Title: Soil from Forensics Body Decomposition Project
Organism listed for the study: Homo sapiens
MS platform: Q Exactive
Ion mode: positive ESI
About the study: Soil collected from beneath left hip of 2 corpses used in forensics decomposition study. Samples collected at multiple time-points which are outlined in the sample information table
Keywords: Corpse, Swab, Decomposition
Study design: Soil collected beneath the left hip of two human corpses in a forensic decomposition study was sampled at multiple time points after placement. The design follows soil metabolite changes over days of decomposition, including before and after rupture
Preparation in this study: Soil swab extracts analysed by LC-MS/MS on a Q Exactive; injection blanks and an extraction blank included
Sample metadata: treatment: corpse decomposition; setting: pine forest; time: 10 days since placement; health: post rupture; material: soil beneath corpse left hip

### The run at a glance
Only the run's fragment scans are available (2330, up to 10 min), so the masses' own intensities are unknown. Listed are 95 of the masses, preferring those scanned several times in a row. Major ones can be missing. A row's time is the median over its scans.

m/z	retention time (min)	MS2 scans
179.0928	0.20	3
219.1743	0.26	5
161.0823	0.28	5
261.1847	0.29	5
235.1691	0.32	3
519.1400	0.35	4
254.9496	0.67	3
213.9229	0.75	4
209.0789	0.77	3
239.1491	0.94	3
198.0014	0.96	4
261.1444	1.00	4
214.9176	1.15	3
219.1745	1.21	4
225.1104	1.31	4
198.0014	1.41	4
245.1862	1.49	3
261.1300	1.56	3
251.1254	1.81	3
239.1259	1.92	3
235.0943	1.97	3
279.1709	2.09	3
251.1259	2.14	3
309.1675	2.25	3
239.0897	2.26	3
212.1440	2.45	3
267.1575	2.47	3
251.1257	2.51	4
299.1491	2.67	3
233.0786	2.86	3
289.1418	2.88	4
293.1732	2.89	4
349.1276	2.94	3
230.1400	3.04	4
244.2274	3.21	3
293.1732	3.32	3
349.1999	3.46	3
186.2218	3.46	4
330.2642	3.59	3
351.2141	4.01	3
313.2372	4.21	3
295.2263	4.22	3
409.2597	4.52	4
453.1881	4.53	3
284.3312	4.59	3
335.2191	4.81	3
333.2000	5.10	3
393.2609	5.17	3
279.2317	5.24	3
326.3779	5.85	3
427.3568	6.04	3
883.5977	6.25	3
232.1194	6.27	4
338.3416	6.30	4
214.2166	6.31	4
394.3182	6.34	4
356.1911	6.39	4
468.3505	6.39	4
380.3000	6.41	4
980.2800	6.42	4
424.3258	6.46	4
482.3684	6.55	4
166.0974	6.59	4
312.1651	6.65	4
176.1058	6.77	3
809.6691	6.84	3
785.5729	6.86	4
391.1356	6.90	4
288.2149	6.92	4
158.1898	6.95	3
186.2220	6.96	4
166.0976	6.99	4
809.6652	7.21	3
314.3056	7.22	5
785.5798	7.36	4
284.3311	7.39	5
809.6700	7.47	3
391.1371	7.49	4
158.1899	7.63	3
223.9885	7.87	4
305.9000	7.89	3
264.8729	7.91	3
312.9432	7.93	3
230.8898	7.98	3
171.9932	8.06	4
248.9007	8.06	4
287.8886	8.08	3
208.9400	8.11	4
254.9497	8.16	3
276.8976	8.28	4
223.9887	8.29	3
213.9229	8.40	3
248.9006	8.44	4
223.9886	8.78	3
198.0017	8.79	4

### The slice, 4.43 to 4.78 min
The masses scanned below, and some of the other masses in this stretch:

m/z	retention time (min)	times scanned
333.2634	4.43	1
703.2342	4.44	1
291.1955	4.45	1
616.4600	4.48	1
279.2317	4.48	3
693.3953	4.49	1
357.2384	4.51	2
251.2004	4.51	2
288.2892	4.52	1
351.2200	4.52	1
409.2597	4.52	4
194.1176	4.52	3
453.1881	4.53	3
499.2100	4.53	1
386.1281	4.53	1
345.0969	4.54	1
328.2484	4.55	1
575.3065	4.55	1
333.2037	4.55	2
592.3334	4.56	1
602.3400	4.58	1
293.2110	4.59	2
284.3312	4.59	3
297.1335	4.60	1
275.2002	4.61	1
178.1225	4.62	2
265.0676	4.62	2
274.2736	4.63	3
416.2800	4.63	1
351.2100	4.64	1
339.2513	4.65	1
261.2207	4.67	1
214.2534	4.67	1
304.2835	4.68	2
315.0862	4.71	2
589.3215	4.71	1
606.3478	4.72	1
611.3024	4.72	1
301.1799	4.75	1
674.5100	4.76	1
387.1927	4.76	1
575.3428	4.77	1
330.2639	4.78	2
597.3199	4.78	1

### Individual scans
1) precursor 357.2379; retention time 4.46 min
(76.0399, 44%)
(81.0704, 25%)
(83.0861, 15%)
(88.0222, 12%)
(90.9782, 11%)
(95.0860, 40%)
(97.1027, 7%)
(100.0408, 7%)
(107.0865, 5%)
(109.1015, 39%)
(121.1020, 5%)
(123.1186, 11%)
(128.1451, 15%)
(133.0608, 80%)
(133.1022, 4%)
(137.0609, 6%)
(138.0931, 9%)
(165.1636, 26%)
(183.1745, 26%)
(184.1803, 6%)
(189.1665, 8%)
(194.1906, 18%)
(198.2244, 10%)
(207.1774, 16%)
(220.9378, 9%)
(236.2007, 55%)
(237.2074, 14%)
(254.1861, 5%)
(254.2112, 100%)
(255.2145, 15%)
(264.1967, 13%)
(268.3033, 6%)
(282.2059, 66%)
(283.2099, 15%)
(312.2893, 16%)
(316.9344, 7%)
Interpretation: Likely formula C18H32N2O5 ([M+H]+, ion C18H33N2O5+). Confidence 0.83. Likely class: Carboxylic acids and derivatives.
Assigned peaks:
  282.2059 C16H28NO3+ (C2H5NO2 lost)
  264.1967 C16H26NO2+ (C2H7NO3 lost)
  254.2112 C15H28NO2+
  236.2007 C15H26NO+
  194.1906 C13H24N+
  183.1745 C12H23O+
  165.1636 C12H21+
  137.0609 C8H9O2+
  133.1022 C10H13+
  133.0608 C4H9N2O3+
  121.1020 C9H13+
  109.1015 C8H13+
  107.0865 C8H11+
  95.0860 C7H11+
  83.0861 C6H11+
  81.0704 C6H9+
  76.0399 C2H6NO2+

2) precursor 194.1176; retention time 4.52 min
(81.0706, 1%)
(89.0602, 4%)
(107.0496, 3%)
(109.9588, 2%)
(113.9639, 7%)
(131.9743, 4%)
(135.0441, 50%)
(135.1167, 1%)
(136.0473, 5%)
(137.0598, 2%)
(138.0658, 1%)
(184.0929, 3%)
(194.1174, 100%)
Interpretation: Ion formula C11H16NO2+; adduct and structure open. Confidence 0.99.
Assigned peaks:
  194.1174 precursor
  135.0441 C8H7O2+ (C3H9N lost)
  107.0496 C7H7O+ (C4H9NO lost)

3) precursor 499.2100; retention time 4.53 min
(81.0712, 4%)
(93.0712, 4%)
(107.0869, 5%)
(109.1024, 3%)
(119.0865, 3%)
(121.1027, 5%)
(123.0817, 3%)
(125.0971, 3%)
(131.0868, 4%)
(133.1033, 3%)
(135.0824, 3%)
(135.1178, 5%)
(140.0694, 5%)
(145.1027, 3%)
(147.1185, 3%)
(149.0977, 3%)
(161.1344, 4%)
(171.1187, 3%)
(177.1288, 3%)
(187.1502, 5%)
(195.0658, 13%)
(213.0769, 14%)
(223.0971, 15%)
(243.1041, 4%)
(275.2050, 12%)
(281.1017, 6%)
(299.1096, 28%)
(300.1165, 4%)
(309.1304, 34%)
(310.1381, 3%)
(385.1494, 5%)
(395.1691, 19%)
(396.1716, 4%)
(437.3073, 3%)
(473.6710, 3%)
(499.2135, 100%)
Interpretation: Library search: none. No formula scored well. By mass alone: 135.1178 C10H15+, 131.0868 C10H11+, 125.0971 C8H13O+, 119.0865 C9H11+, 109.1024 C8H13+.

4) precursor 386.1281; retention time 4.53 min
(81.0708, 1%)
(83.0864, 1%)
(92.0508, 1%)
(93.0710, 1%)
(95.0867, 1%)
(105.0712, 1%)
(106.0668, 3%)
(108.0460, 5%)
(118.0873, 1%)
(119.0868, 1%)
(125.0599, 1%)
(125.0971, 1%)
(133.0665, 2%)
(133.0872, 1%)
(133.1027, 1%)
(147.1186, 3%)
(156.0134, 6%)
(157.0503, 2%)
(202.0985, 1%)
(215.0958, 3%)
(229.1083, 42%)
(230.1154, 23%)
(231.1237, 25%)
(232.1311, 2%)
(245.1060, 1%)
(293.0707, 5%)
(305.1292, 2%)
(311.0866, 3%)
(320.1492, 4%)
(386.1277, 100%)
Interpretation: Likely formula C18H19N5O3S ([M+H]+, ion C18H20N5O3S+). Confidence 0.97. Likely class: Benzene and substituted derivatives.
Assigned peaks:
  386.1277 precursor
  320.1492 C18H18N5O+ (H2O2S lost)
  311.0866 C17H15N2O2S+ (CH5N3O lost)
  293.0707 C12H13N4O3S+ (C6H7N lost)
  231.1237 C12H15N4O+
  230.1154 C12H14N4O+•
  229.1083 C12H13N4O+
  215.0958 C8H15N4OS+
  157.0503 C8H5N4+
Ranked candidates for C18H19N5O3S [M+H]+:
  Nc1ccc(S(=O)(=O)Nc2nc3ccccc3nc2N2CCOCC2)cc1, p=0.11
  something else, p=0.89

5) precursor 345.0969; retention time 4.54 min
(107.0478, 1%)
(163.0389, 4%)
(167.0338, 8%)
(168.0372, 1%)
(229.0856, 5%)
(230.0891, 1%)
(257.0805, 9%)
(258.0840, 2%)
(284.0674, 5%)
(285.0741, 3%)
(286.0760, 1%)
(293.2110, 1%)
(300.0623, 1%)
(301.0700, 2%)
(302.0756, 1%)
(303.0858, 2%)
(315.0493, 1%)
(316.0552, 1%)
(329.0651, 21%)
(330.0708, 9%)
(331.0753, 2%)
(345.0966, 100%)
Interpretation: Likely formula C18H16O7 ([M+H]+, ion C18H17O7+). Confidence 0.99. Likely class: Flavonoids.
Assigned peaks:
  345.0966 precursor
  329.0651 C17H13O7+ (CH4 lost)
  315.0493 C16H11O7+ (C2H6 lost)
  303.0858 C16H15O6+ (C2H2O lost)
  301.0700 C16H13O6+ (C2H4O lost)
  284.0674 C16H12O5+•
  257.0805 C15H13O4+ (C3H4O3 lost)
  229.0856 C14H13O3+
  167.0338 C8H7O4+
  163.0389 C9H7O3+

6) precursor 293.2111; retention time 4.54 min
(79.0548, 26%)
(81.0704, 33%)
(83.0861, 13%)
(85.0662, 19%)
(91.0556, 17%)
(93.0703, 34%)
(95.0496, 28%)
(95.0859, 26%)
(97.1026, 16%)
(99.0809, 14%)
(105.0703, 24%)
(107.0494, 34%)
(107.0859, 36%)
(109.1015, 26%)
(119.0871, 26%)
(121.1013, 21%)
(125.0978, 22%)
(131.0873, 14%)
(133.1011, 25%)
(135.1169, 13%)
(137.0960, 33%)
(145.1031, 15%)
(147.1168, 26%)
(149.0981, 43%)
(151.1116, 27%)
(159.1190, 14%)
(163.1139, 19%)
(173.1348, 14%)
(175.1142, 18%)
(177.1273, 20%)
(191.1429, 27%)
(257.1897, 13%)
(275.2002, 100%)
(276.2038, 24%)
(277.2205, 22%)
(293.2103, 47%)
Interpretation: Ion formula C18H29O3+; adduct and structure open. Confidence 1.00. Likely class: Fatty Acyls.
Assigned peaks:
  293.2103 precursor
  275.2002 C18H27O2+ (H2O lost)
  257.1897 C18H25O+ (2 H2O lost)
  191.1429 C13H19O+
  177.1273 C12H17O+
  151.1116 C10H15O+
  147.1168 C11H15+
  137.0960 C9H13O+
  135.1169 C10H15+
  133.1011 C10H13+
  121.1013 C9H13+
  109.1015 C8H13+
  107.0859 C8H11+
  107.0494 C7H7O+
  105.0703 C8H9+
  99.0809 C6H11O+
  95.0859 C7H11+
  95.0496 C6H7O+
  93.0703 C7H9+
  83.0861 C6H11+
  81.0704 C6H9+
  79.0548 C6H7+

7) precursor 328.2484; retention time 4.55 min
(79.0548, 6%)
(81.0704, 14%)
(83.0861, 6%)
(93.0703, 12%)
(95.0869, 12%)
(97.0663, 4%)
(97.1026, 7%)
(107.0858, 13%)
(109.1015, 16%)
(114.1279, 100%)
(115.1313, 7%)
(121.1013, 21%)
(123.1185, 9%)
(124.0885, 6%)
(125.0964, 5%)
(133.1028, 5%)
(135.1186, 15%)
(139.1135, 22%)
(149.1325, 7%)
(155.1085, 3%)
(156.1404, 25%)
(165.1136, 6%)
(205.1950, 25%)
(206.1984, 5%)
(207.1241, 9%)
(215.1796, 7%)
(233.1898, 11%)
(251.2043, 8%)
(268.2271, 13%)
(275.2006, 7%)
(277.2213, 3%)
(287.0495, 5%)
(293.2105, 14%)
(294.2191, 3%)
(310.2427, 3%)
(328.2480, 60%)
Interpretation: Ion formula C18H34NO4+; adduct and structure open. Confidence 0.98.
Assigned peaks:
  328.2480 precursor
  293.2105 C18H29O3+ (H2O + NH3 lost)
  275.2006 C18H27O2+ (2 H2O + NH3 lost)
  268.2271 C16H30NO2+ (C2H4O2 lost)
  233.1898 C16H25O+
  215.1796 C16H23+
  205.1950 C15H25+
  149.1325 C11H17+
  125.0964 C8H13O+
  121.1013 C9H13+
  114.1279 C7H16N+
  109.1015 C8H13+
  107.0858 C8H11+
  93.0703 C7H9+
  83.0861 C6H11+
  81.0704 C6H9+
  79.0548 C6H7+

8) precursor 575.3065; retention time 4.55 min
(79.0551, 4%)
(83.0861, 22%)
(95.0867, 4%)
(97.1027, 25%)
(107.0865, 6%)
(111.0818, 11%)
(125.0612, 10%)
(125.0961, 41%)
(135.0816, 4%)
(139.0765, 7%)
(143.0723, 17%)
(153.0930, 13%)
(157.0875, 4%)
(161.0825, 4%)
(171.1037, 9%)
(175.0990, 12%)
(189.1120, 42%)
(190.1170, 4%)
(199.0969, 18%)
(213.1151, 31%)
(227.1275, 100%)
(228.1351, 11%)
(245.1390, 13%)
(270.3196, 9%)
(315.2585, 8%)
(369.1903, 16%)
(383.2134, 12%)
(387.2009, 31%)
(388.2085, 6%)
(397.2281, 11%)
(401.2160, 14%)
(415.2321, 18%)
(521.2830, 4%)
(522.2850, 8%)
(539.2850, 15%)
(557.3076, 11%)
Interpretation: Tentative composition C28H47O12+.
Assigned peaks:
  539.2850 C28H43O10+ (2 H2O lost)
  415.2321 C21H35O8+
  401.2160 C20H33O8+
  387.2009 C19H31O8+
  369.1903 C19H29O7+
  245.1390 C12H21O5+
  227.1275 C12H19O4+
  199.0969 C10H15O4+
  189.1120 C9H17O4+
  139.0765 C8H11O2+
  125.0961 C8H13O+
  107.0865 C8H11+
  83.0861 C6H11+

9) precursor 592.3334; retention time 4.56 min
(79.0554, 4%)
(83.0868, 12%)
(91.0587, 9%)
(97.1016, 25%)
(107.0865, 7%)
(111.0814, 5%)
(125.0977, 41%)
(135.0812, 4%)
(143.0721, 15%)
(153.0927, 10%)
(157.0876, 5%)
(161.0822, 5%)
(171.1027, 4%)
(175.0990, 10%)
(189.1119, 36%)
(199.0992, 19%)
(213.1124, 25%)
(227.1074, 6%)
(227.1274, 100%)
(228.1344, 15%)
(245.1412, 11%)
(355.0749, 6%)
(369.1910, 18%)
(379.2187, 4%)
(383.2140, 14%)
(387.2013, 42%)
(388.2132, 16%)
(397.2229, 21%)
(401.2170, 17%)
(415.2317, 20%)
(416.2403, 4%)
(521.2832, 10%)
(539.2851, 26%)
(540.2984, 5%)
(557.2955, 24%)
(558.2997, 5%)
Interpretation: Tentative composition C28H50NO12+.
Assigned peaks:
  557.2955 C28H45O11+ (H2O + NH3 lost)
  539.2851 C28H43O10+ (2 H2O + NH3 lost)
  415.2317 C21H35O8+
  401.2170 C20H33O8+
  397.2229 C21H33O7+
  387.2013 C19H31O8+
  369.1910 C19H29O7+
  245.1412 C15H19NO2+•
  227.1274 C12H19O4+
  227.1074 C15H15O2+
  213.1124 C11H17O4+
  199.0992 C13H13NO+•
  189.1119 C9H17O4+
  175.0990 C11H13NO+•
  171.1027 C9H15O3+
  161.0822 C7H13O4+
  135.0812 C9H11O+
  111.0814 C7H11O+
  107.0865 C8H11+
  97.1016 C7H13+

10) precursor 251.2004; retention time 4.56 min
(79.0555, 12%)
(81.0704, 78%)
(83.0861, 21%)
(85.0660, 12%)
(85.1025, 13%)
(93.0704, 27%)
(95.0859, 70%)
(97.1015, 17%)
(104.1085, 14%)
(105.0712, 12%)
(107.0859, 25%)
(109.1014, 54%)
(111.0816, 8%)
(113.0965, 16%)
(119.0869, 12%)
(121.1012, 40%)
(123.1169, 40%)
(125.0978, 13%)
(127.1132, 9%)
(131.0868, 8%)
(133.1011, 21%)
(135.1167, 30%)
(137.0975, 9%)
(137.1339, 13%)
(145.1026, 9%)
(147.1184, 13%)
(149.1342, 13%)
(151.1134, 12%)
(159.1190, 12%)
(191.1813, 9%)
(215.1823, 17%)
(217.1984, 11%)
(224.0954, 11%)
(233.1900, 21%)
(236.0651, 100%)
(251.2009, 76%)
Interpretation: Ion formula C16H27O2+; adduct and structure open. Confidence 1.00.
Assigned peaks:
  251.2009 precursor
  233.1900 C16H25O+ (H2O lost)
  135.1167 C10H15+
  133.1011 C10H13+
  131.0868 C10H11+
  123.1169 C9H15+
  121.1012 C9H13+
  113.0965 C7H13O+
  111.0816 C7H11O+
  109.1014 C8H13+
  107.0859 C8H11+
  97.1015 C7H13+
  95.0859 C7H11+
  93.0704 C7H9+
  85.0660 C5H9O+
  83.0861 C6H11+
  81.0704 C6H9+

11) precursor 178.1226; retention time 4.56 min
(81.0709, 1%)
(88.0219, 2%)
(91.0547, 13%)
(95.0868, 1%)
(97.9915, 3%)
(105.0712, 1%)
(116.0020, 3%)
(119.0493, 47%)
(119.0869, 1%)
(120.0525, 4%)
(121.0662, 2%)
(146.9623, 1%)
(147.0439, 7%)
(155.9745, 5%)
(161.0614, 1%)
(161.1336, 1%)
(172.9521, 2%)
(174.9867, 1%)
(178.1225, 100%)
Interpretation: Ion formula C11H16NO+; adduct and structure open. Confidence 1.00.
Assigned peaks:
  178.1225 precursor
  119.0493 C8H7O+ (C3H9N lost)
  91.0547 C7H7+ (C4H9NO lost)

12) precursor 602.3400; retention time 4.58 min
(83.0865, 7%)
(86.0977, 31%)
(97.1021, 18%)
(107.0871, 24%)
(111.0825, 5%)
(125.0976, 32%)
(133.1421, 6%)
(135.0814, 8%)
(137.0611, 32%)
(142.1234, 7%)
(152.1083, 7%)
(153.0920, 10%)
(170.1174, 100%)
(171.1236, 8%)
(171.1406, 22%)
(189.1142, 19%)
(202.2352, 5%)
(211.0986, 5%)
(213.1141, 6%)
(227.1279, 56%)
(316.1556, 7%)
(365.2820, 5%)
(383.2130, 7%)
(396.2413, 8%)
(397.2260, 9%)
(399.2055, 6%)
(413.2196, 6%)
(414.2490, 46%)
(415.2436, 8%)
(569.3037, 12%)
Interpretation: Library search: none. No formula scored well. By mass alone: 152.1083 C9H14NO+, 142.1234 C8H16NO+, 135.0814 C9H11O+, 97.1021 C7H13+, 83.0865 C6H11+.

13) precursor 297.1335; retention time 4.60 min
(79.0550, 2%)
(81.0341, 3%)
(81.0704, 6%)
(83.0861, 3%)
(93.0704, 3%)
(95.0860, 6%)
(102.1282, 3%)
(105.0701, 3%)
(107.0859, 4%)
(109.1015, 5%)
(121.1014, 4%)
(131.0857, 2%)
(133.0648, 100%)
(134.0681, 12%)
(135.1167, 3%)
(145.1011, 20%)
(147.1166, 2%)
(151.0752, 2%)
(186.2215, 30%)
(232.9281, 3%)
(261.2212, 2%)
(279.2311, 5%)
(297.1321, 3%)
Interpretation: Tentative composition C15H21O6+. A better scan would help confirm this. Confidence 0.89.
Assigned peaks:
  297.1321 precursor
  145.1011 C11H13+
  133.0648 C9H9O+
  109.1015 C8H13+
  107.0859 C8H11+
  95.0860 C7H11+
  81.0704 C6H9+

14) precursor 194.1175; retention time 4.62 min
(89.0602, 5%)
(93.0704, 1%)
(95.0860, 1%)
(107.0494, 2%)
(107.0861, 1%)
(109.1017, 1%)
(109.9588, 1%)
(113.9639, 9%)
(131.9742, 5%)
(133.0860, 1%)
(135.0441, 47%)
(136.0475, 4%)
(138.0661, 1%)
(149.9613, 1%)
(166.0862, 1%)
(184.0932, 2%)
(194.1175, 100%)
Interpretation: Ion formula C11H16NO2+; adduct and structure open. Confidence 0.99.
Assigned peaks:
  194.1175 precursor
  135.0441 C8H7O2+ (C3H9N lost)
  107.0494 C7H7O+ (C4H9NO lost)

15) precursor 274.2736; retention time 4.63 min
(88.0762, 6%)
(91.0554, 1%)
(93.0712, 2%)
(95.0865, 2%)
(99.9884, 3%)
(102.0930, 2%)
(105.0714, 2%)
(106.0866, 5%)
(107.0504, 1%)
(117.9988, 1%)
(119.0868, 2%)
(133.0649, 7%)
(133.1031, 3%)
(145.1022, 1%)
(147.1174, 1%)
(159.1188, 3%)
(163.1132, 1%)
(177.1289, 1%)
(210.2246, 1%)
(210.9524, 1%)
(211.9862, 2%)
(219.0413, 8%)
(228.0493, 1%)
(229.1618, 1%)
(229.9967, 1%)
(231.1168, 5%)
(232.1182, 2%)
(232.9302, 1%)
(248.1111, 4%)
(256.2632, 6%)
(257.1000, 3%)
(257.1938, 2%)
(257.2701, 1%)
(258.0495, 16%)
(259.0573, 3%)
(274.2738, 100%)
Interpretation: Ion formula C16H36NO2+; adduct and structure open.

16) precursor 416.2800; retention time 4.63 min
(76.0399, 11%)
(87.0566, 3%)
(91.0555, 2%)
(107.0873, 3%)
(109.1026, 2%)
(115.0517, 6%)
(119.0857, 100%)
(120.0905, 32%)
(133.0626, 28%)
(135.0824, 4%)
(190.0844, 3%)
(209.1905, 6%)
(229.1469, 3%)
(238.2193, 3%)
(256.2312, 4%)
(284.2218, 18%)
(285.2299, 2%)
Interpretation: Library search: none. No formula scored well. By mass alone: 119.0857 C9H11+, 76.0399 C2H6NO2+.

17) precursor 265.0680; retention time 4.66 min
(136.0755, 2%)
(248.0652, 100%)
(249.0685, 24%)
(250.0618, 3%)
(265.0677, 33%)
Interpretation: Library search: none. Tentative formulas, best first: C17H13OS+ 0.53; C11H14NaO6+ 0.08. Top candidate: [M+H]+ of C17H12OS.

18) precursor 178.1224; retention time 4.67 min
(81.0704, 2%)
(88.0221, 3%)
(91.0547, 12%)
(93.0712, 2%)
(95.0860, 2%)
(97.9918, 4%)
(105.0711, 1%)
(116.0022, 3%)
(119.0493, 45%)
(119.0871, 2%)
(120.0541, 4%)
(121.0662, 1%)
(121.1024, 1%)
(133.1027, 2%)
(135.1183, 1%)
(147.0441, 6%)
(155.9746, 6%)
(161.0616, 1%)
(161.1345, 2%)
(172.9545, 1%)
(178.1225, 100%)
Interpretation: Ion formula C11H16NO+; adduct and structure open. Confidence 1.00.
Assigned peaks:
  178.1225 precursor
  119.0493 C8H7O+ (C3H9N lost)
  95.0860 C7H11+ (C4H5NO lost)
  91.0547 C7H7+ (C4H9NO lost)
  81.0704 C6H9+ (C5H7NO lost)

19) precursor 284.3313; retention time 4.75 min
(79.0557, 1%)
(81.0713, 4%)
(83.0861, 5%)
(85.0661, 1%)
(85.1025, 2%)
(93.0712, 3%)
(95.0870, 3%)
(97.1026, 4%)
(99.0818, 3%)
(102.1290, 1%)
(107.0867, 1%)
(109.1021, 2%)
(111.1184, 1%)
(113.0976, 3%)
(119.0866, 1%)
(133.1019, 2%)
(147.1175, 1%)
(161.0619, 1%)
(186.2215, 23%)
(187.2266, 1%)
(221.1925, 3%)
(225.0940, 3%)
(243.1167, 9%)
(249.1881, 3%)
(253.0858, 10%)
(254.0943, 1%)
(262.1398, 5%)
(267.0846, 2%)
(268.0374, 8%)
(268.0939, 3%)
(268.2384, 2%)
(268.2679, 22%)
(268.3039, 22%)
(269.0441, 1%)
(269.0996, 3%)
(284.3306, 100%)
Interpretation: Tentative composition C19H42N+.

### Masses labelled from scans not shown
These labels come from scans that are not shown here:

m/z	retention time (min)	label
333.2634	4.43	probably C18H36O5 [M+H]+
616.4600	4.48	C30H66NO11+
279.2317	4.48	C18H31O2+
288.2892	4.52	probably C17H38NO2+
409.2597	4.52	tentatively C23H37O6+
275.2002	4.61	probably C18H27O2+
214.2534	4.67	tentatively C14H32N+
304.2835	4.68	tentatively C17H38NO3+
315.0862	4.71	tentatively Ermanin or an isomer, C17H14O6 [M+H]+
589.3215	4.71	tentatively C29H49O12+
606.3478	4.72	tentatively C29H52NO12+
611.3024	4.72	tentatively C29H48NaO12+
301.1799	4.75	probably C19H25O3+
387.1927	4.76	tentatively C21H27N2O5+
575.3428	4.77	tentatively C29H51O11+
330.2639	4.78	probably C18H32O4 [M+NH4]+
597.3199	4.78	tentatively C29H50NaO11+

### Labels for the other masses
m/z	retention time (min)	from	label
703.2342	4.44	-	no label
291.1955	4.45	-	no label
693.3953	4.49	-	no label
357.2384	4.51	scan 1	probably C18H32N2O5 [M+H]+
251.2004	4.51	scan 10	C16H27O2+
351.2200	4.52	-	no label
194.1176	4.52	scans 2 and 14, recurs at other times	C11H16NO2+ (perhaps background, or a peak's tail)
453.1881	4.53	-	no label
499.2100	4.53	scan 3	no label
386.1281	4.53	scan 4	probably C18H19N5O3S [M+H]+
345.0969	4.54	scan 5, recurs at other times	probably C18H16O7 [M+H]+ (perhaps background, or a peak's tail)
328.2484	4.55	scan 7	C18H34NO4+
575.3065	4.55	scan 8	tentatively C28H47O12+
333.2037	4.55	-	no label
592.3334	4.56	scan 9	tentatively C28H50NO12+
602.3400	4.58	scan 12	no label
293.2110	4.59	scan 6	C18H29O3+
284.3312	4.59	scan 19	tentatively C19H42N+
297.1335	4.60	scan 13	tentatively C15H21O6+
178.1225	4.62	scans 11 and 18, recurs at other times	C11H16NO+ (perhaps background, or a peak's tail)
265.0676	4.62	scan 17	no label
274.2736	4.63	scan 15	probably C16H36NO2+
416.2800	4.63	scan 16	no label
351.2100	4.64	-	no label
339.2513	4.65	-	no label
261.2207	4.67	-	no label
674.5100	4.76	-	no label